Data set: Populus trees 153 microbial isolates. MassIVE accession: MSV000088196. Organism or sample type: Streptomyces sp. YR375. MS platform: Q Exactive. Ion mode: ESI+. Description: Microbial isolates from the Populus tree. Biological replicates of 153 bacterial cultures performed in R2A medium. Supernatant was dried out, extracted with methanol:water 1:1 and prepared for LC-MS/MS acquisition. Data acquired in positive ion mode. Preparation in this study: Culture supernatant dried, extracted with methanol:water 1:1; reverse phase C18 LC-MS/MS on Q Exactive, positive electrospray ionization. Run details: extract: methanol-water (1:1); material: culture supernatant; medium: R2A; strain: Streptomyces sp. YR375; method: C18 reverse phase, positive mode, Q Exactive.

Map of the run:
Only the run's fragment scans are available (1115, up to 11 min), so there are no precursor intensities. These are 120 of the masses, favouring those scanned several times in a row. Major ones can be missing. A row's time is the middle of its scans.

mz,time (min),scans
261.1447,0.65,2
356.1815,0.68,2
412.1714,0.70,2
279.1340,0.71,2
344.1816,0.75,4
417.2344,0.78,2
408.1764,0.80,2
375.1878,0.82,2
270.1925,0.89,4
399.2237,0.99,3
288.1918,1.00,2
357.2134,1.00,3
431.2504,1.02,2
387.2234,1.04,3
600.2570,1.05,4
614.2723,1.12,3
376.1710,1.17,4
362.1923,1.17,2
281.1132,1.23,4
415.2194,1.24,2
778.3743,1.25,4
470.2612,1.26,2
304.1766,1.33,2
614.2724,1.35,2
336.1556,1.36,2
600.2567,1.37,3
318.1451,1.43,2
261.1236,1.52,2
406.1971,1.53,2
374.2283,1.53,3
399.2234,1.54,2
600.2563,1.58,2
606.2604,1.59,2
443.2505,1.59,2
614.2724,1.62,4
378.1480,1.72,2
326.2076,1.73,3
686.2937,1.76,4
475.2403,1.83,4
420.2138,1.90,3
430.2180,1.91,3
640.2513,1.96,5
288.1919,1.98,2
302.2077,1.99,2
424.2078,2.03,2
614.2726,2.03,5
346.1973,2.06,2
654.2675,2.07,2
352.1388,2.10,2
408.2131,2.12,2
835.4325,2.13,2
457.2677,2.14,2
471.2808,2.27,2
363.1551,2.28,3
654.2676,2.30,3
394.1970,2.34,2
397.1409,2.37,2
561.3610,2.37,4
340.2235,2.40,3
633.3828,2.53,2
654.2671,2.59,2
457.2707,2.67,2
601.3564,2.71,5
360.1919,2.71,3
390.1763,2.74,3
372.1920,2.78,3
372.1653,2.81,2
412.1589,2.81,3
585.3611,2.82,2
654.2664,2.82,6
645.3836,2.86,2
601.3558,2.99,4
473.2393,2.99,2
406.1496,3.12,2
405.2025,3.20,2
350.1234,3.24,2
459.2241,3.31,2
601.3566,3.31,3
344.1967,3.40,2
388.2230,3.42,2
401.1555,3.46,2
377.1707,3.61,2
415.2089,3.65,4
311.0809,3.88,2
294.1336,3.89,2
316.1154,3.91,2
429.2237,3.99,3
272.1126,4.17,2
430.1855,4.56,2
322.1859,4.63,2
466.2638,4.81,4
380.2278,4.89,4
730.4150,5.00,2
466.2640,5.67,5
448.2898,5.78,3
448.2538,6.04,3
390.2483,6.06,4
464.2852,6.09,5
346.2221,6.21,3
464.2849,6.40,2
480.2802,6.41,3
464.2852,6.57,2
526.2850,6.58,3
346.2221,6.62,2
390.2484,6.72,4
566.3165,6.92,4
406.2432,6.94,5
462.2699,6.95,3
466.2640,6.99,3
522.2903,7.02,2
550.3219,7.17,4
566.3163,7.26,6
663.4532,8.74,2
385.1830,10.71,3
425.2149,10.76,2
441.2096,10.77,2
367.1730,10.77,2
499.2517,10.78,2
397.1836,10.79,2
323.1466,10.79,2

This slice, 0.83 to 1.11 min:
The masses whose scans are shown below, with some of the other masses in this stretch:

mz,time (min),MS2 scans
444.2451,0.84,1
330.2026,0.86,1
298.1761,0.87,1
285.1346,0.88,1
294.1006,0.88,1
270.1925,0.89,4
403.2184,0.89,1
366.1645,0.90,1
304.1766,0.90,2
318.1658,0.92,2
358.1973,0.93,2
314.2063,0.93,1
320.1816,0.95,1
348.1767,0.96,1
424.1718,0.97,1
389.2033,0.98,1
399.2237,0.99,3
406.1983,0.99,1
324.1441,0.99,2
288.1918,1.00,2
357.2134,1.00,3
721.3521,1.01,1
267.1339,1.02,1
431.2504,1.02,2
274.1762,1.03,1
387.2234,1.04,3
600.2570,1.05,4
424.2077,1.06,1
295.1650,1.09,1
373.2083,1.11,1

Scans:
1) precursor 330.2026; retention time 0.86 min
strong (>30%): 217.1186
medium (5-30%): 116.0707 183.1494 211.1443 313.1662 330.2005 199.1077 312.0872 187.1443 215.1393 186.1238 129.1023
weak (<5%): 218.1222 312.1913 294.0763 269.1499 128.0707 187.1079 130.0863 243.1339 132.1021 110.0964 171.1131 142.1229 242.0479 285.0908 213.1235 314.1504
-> Likely formula C15H27N3O5 ([M+H]+, ion C15H28N3O5+).
Structure candidates for C15H27N3O5 [M+H]+, most likely first:
- 24% Ile-Pro-Thr, CCC(C)C(N)C(=O)N1CCCC1C(=O)NC(C(=O)O)C(C)O
- 8% Leu-Pro-Thr, CC(C)CC(N)C(=O)N1CCCC1C(=O)NC(C(=O)O)C(C)O
- 68% something else
Fragment ions:
- 116.0707: C5H10NO2+
- 129.1023: C6H13N2O+
- 183.1494: C10H19N2O+
- 186.1238: C8H16N3O2+
- 187.1443: C9H19N2O2+
- 199.1077: C9H15N2O3+
- 211.1443: C11H19N2O2+
- 215.1393: C10H19N2O3+
- 217.1186: C9H17N2O4+
- 269.1499: C13H21N2O4+ (loss of C2H7NO)
- 312.1913: C15H26N3O4+ (loss of H2O)
- 330.2005: C15H28N3O5+ precursor

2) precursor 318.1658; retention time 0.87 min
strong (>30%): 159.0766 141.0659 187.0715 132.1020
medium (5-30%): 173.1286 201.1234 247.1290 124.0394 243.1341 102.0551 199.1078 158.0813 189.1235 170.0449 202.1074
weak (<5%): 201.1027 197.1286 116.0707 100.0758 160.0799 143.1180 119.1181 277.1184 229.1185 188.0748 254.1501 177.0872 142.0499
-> Likely formula C13H23N3O6 ([M+H]+, ion C13H24N3O6+).
Fragment ions:
- 102.0551: C4H8NO2+
- 124.0394: C6H6NO2+
- 132.1020: C6H14NO2+
- 141.0659: C6H9N2O2+
- 158.0813: C7H12NO3+
- 159.0766: C6H11N2O3+
- 170.0449: C7H8NO4+
- 173.1286: C8H17N2O2+
- 187.0715: C7H11N2O4+
- 189.1235: C8H17N2O3+
- 199.1078: C9H15N2O3+
- 201.1234: C9H17N2O3+
- 202.1074: C9H16NO4+
- 243.1341: C11H19N2O4+ (loss of C2H5NO2)
- 247.1290: C10H19N2O5+ (loss of C3H5NO)

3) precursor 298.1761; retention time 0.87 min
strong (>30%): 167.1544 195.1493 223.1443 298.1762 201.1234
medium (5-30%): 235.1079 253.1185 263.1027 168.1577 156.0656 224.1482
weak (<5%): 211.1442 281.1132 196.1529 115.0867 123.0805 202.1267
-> Ion formula probably C14H24N3O4+.
Fragment ions:
- 156.0656: C7H10NO3+
- 167.1544: C10H19N2+
- 195.1493: C11H19N2O+
- 201.1234: C9H17N2O3+ (loss of C5H7NO)
- 211.1442: C11H19N2O2+ (loss of C3H5NO2)
- 223.1443: C12H19N2O2+ (loss of C2H5NO2)
- 235.1079: C12H15N2O3+
- 253.1185: C12H17N2O4+ (loss of C2H7N)
- 298.1762: C14H24N3O4+ precursor

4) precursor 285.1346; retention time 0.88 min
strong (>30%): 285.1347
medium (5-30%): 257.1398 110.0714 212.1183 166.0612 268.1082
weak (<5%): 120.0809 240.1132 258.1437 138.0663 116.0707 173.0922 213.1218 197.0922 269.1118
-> [M+H]+ of C15H16N4O2; a weak lead is CYCLO(-HIS-PHE), O=C1NC(Cc2cnc[nH]2)C(=O)NC1Cc1ccccc1 or something close to it. Class: Carboxylic acids and derivatives.
Fragment ions:
- 110.0714: C5H8N3+
- 116.0707: C5H10NO2+
- 120.0809: C8H10N+
- 138.0663: C6H8N3O+
- 166.0612: C7H8N3O2+
- 212.1183: C13H14N3+ (loss of C2H3NO2)
- 240.1132: C14H14N3O+ (loss of CH3NO)
- 257.1398: C14H17N4O+ (loss of CO)
- 268.1082: C15H14N3O2+ (loss of NH3)
- 285.1347: C15H17N4O2+ precursor

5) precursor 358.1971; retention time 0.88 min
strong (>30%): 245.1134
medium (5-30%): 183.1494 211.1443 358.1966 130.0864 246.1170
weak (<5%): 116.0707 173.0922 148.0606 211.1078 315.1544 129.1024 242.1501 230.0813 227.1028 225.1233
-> [M+H]+ of C16H27N3O6; a weak lead is Ile-Pro-Glu, CCC(C)C(N)C(=O)N1CCCC1C(=O)NC(CCC(=O)O)C(=O)O or something close to it.
Structure candidates for C16H27N3O6 [M+H]+, most likely first:
- 15% Ile-Pro-Glu, CCC(C)C(N)C(=O)N1CCCC1C(=O)NC(CCC(=O)O)C(=O)O
- 10% Leu-Pro-Glu, CC(C)CC(N)C(=O)N1CCCC1C(=O)NC(CCC(=O)O)C(=O)O
- 75% something else
Fragment ions:
- 116.0707: C5H10NO2+
- 130.0864: C6H12NO2+
- 173.0922: C7H13N2O3+
- 183.1494: C10H19N2O+
- 211.1443: C11H19N2O2+
- 245.1134: C10H17N2O5+
- 358.1966: C16H28N3O6+ precursor

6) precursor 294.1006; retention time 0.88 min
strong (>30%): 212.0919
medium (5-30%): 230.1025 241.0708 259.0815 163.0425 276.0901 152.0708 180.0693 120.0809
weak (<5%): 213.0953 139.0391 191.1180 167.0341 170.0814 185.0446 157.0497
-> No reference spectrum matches. Tentative formulas, best first: C11H20NO6S+ 0.85. Top candidate: [M+H]+ of C11H19NO6S. If C11H20NO6S+: peaks explained: 276.0901 C11H18NO5S+, 230.1025 C10H16NO5+, 212.0919 C10H14NO4+, 180.0693 C6H14NO3S+, 163.0425 C6H11O3S+, 152.0708 C8H10NO2+, 139.0391 C7H7O3+, 120.0809 C8H10N+. Neutral losses: H2O to 276.0901.

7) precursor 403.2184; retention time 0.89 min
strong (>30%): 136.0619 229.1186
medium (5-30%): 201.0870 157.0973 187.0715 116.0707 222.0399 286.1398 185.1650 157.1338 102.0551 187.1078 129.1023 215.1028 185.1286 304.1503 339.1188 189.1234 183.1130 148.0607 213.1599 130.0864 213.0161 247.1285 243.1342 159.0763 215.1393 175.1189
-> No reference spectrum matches. Formula: undetermined. Fragments with one fitting formula: 159.0763 C6H11N2O3+, 157.1338 C8H17N2O+, 157.0973 C7H13N2O2+, 148.0607 C5H10NO4+, 136.0619 C5H6N5+, 130.0864 C6H12NO2+, 129.1023 C6H13N2O+, 116.0707 C5H10NO2+, 102.0551 C4H8NO2+.

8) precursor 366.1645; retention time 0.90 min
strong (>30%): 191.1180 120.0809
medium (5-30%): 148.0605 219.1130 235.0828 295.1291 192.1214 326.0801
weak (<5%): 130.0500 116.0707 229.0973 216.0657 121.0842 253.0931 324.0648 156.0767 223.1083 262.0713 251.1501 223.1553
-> Likely formula C17H23N3O6 ([M+H]+, ion C17H24N3O6+).
Structure candidates for C17H23N3O6 [M+H]+, most likely first:
- 13% Ala-Phe-Glu, CC(N)C(=O)NC(Cc1ccccc1)C(=O)NC(CCC(=O)O)C(=O)O
- 7% Phe-Ala-Glu, CC(NC(=O)C(N)Cc1ccccc1)C(=O)NC(CCC(=O)O)C(=O)O
- 80% something else
Fragment ions:
- 120.0809: C8H10N+
- 130.0500: C5H8NO3+
- 148.0605: C5H10NO4+
- 191.1180: C11H15N2O+
- 219.1130: C12H15N2O2+
- 295.1291: C14H19N2O5+ (loss of C3H5NO)

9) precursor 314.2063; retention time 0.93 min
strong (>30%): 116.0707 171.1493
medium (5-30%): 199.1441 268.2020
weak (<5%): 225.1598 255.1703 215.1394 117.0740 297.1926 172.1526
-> [M+H]+ of C15H27N3O4; a weak lead is Val-Val-Pro, CC(C)C(N)C(=O)NC(C(=O)N1CCCC1C(=O)O)C(C)C or something close to it.
Fragment ions:
- 116.0707: C5H10NO2+
- 171.1493: C9H19N2O+
- 199.1441: C10H19N2O2+
- 225.1598: C12H21N2O2+ (loss of C3H7NO2)
- 255.1703: C13H23N2O3+ (loss of C2H5NO)
- 268.2020: C14H26N3O2+ (loss of CH2O2)

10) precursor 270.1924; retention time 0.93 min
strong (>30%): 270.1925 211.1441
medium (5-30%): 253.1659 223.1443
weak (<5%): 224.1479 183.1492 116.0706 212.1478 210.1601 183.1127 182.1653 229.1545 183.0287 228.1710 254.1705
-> Likely formula C12H23N5O2 ([M+H]+, ion C12H24N5O2+).
Structure candidates for C12H23N5O2 [M+H]+, most likely first:
- 42% cyclo(L-Leu-Arg), CC(C)CC1NC(=O)C(CCCNC(=N)N)NC1=O
- 4% CCC(C)C1NC(=O)C(CCCNC(=N)N)NC1=O (in silico)
- 54% something else
Fragment ions:
- 116.0706: C5H10NO2+
- 183.1492: C10H19N2O+ (loss of C2H5N3O)
- 210.1601: C11H20N3O+ (loss of CH4N2O)
- 211.1441: C11H19N2O2+ (loss of CH5N3)
- 253.1659: C12H21N4O2+ (loss of NH3)
- 270.1925: C12H24N5O2+ precursor

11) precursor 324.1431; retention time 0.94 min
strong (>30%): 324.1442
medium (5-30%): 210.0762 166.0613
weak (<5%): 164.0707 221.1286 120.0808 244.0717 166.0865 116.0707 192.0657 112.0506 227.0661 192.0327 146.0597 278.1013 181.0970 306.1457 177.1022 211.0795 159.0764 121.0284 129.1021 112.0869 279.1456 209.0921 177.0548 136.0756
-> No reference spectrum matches. Tentative formulas, best first: C16H22NO6+ 0.09. Fragments with one fitting formula: 120.0808 C8H10N+, 116.0707 C5H10NO2+, 112.0506 C4H6N3O+.

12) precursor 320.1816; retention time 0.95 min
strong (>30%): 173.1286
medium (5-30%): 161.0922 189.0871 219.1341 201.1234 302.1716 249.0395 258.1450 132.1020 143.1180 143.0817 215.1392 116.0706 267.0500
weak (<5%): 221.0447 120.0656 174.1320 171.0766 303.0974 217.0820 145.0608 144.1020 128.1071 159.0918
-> Likely formula C13H25N3O6 ([M+H]+, ion C13H26N3O6+).
Fragment ions:
- 116.0706: C5H10NO2+
- 132.1020: C6H14NO2+
- 143.0817: C6H11N2O2+
- 143.1180: C7H15N2O+
- 161.0922: C6H13N2O3+
- 173.1286: C8H17N2O2+
- 189.0871: C7H13N2O4+
- 201.1234: C9H17N2O3+
- 215.1392: C10H19N2O3+
- 219.1341: C9H19N2O4+
- 258.1450: C11H20N3O4+ (loss of C2H6O2)
- 302.1716: C13H24N3O5+ (loss of H2O)

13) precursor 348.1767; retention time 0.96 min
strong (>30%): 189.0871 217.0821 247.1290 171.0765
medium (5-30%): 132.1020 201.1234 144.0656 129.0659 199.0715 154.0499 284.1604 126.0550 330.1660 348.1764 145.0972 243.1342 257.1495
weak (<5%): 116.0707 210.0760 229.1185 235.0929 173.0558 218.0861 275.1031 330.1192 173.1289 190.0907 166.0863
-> Likely formula C14H25N3O7 ([M+H]+, ion C14H26N3O7+).
Fragment ions:
- 116.0707: C5H10NO2+
- 126.0550: C6H8NO2+
- 129.0659: C5H9N2O2+
- 132.1020: C6H14NO2+
- 144.0656: C6H10NO3+
- 145.0972: C6H13N2O2+
- 154.0499: C7H8NO3+
- 171.0765: C7H11N2O3+
- 173.0558: C6H9N2O4+
- 189.0871: C7H13N2O4+
- 199.0715: C8H11N2O4+
- 201.1234: C9H17N2O3+
- 217.0821: C8H13N2O5+
- 229.1185: C10H17N2O4+
- 235.0929: C8H15N2O6+
- 243.1342: C11H19N2O4+
- 247.1290: C10H19N2O5+
- 257.1495: C12H21N2O4+ (loss of C2H5NO3)
- 284.1604: C13H22N3O4+ (loss of CH2O2 + H2O)
- 330.1660: C14H24N3O6+ (loss of H2O)
- 348.1764: C14H26N3O7+ precursor

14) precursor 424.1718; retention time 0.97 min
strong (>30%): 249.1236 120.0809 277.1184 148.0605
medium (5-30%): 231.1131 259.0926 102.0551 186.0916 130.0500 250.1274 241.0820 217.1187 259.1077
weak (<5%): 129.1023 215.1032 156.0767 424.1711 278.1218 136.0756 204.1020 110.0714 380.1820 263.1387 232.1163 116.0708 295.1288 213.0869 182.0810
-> [M+H]+ of C19H25N3O8; a weak lead is Phe-Glu-Glu, NC(Cc1ccccc1)C(=O)NC(CCC(=O)O)C(=O)NC(CCC(=O)O)C(=O)O or something close to it.
Structure candidates for C19H25N3O8 [M+H]+, most likely first:
- 35% Phe-Glu-Glu, NC(Cc1ccccc1)C(=O)NC(CCC(=O)O)C(=O)NC(CCC(=O)O)C(=O)O
- 65% something else
Fragment ions:
- 102.0551: C4H8NO2+
- 120.0809: C8H10N+
- 129.1023: C6H13N2O+
- 130.0500: C5H8NO3+
- 148.0605: C5H10NO4+
- 186.0916: C12H12NO+
- 217.1187: C9H17N2O4+
- 231.1131: C13H15N2O2+
- 241.0820: C10H13N2O5+
- 249.1236: C13H17N2O3+
- 259.0926: C10H15N2O6+
- 259.1077: C14H15N2O3+
- 277.1184: C14H17N2O4+
- 424.1711: C19H26N3O8+ precursor

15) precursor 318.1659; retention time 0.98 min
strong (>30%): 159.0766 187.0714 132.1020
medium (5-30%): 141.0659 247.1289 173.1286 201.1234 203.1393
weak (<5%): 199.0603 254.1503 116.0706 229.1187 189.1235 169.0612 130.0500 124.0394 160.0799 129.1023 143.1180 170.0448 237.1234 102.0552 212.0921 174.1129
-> Likely formula C13H23N3O6 ([M+H]+, ion C13H24N3O6+).
Fragment ions:
- 132.1020: C6H14NO2+
- 141.0659: C6H9N2O2+
- 159.0766: C6H11N2O3+
- 173.1286: C8H17N2O2+
- 187.0714: C7H11N2O4+
- 199.0603: C9H11O5+
- 201.1234: C9H17N2O3+
- 203.1393: C9H19N2O3+
- 247.1289: C10H19N2O5+ (loss of C3H5NO)
- 254.1503: C12H20N3O3+ (loss of CH2O2 + H2O)

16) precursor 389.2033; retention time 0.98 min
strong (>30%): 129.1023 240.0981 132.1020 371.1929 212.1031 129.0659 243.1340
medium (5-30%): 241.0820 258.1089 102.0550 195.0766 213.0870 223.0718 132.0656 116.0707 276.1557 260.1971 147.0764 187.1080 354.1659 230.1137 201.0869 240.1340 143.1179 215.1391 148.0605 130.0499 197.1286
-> Likely formula C16H28N4O7 ([M+H]+, ion C16H29N4O7+).
Fragment ions:
- 102.0550: C4H8NO2+
- 116.0707: C5H10NO2+
- 129.0659: C5H9N2O2+
- 129.1023: C6H13N2O+
- 130.0499: C5H8NO3+
- 132.0656: C5H10NO3+
- 132.1020: C6H14NO2+
- 143.1179: C7H15N2O+
- 147.0764: C5H11N2O3+
- 148.0605: C5H10NO4+
- 187.1080: C8H15N2O3+
- 195.0766: C9H11N2O3+
- 197.1286: C10H17N2O2+
- 201.0869: C8H13N2O4+
- 212.1031: C9H14N3O3+
- 213.0870: C9H13N2O4+
- 215.1391: C10H19N2O3+
- 230.1137: C9H16N3O4+
- 240.0981: C10H14N3O4+
- 240.1340: C11H18N3O3+
- 241.0820: C10H13N2O5+
- 243.1340: C11H19N2O4+
- 258.1089: C10H16N3O5+
- 260.1971: C12H26N3O3+
- 276.1557: C11H22N3O5+
- 354.1659: C16H24N3O6+ (loss of H2O + NH3)
- 371.1929: C16H27N4O6+ (loss of H2O)

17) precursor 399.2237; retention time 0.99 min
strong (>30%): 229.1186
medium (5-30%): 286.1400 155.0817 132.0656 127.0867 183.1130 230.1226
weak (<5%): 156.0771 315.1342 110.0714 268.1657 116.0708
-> Likely formula C18H30N4O6 ([M+H]+, ion C18H31N4O6+).
Fragment ions:
- 127.0867: C6H11N2O+
- 132.0656: C5H10NO3+
- 155.0817: C7H11N2O2+
- 183.1130: C9H15N2O2+
- 229.1186: C10H17N2O4+
- 286.1400: C12H20N3O5+

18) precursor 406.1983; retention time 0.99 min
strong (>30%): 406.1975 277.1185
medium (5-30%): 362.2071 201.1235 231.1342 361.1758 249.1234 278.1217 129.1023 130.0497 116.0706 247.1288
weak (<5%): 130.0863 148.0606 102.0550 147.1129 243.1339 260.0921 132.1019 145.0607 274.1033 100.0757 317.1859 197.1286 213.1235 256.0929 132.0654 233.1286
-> Ion formula probably C20H28N3O6+. Another ion of the same compound would help confirm this.
Fragment ions:
- 100.0757: C5H10NO+
- 102.0550: C4H8NO2+
- 116.0706: C5H10NO2+
- 129.1023: C6H13N2O+
- 130.0497: C5H8NO3+
- 130.0863: C6H12NO2+
- 132.1019: C6H14NO2+
- 145.0607: C5H9N2O3+
- 147.1129: C6H15N2O2+
- 148.0606: C5H10NO4+
- 201.1235: C9H17N2O3+
- 231.1342: C10H19N2O4+
- 243.1339: C11H19N2O4+
- 247.1288: C10H19N2O5+
- 249.1234: C13H17N2O3+
- 260.0921: C14H14NO4+
- 274.1033: C10H16N3O6+
- 277.1185: C14H17N2O4+
- 317.1859: C18H25N2O3+ (loss of C2H3NO3)
- 361.1758: C19H25N2O5+ (loss of CH3NO)
- 362.2071: C19H28N3O4+ (loss of CO2)
- 406.1975: C20H28N3O6+ precursor

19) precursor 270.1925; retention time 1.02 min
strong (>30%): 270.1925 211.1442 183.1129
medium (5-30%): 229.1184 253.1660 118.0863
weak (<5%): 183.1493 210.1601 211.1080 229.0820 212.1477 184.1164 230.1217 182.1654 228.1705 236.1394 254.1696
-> Likely formula C12H23N5O2 ([M+H]+, ion C12H24N5O2+).
Structure candidates for C12H23N5O2 [M+H]+, most likely first:
- 50% cyclo(L-Leu-Arg), CC(C)CC1NC(=O)C(CCCNC(=N)N)NC1=O
- 6% CCC(C)C1NC(=O)C(CCCNC(=N)N)NC1=O (in silico)
- 44% something else
Fragment ions:
- 118.0863: C5H12NO2+
- 183.1129: C9H15N2O2+ (loss of C3H9N3)
- 183.1493: C10H19N2O+ (loss of C2H5N3O)
- 210.1601: C11H20N3O+ (loss of CH4N2O)
- 211.1442: C11H19N2O2+ (loss of CH5N3)
- 253.1660: C12H21N4O2+ (loss of NH3)
- 270.1925: C12H24N5O2+ precursor

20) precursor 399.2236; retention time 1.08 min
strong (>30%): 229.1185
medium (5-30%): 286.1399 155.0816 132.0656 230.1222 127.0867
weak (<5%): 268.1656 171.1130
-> Likely formula C18H30N4O6 ([M+H]+, ion C18H31N4O6+).
Fragment ions:
- 127.0867: C6H11N2O+
- 132.0656: C5H10NO3+
- 155.0816: C7H11N2O2+
- 229.1185: C10H17N2O4+
- 286.1399: C12H20N3O5+

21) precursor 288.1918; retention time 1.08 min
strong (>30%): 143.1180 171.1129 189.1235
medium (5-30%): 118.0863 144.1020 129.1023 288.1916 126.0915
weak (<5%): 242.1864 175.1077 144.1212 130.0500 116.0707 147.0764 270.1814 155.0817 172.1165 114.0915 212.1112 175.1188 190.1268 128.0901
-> Ion formula probably C13H26N3O4+. This scan alone may not settle the call.
Fragment ions:
- 118.0863: C5H12NO2+
- 126.0915: C7H12NO+
- 129.1023: C6H13N2O+
- 130.0500: C5H8NO3+
- 143.1180: C7H15N2O+
- 144.1020: C7H14NO2+
- 171.1129: C8H15N2O2+
- 175.1077: C7H15N2O3+
- 189.1235: C8H17N2O3+ (loss of C5H9NO)
- 242.1864: C12H24N3O2+ (loss of CH2O2)
- 288.1916: C13H26N3O4+ precursor

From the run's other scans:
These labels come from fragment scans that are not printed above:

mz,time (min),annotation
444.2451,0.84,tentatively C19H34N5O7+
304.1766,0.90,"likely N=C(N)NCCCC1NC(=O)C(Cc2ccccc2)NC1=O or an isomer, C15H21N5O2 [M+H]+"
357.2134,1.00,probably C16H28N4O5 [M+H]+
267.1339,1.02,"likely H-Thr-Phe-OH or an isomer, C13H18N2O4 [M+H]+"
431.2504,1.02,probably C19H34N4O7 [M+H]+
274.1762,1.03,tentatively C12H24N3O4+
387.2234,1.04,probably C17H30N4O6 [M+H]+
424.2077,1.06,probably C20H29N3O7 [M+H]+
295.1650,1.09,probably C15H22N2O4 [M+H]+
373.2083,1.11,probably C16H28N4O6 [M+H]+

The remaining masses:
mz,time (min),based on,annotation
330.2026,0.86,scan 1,probably C15H27N3O5 [M+H]+
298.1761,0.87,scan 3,tentatively C14H24N3O4+
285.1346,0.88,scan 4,"tentatively CYCLO(-HIS-PHE) or an isomer, C15H16N4O2 [M+H]+"
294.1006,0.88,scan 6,no label
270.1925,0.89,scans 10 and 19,probably C12H23N5O2 [M+H]+
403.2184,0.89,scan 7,no label
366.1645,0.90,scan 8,probably C17H23N3O6 [M+H]+
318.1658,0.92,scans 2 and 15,probably C13H23N3O6 [M+H]+
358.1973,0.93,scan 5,"tentatively Ile-Pro-Glu or an isomer, C16H27N3O6 [M+H]+"
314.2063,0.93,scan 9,"tentatively Val-Val-Pro or an isomer, C15H27N3O4 [M+H]+"
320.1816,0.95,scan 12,probably C13H25N3O6 [M+H]+
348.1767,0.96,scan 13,probably C14H25N3O7 [M+H]+
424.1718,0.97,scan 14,"tentatively Phe-Glu-Glu or an isomer, C19H25N3O8 [M+H]+"
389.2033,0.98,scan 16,probably C16H28N4O7 [M+H]+
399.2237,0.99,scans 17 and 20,probably C18H30N4O6 [M+H]+
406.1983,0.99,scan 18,tentatively C20H28N3O6+
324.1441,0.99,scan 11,no label
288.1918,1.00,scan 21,tentatively C13H26N3O4+
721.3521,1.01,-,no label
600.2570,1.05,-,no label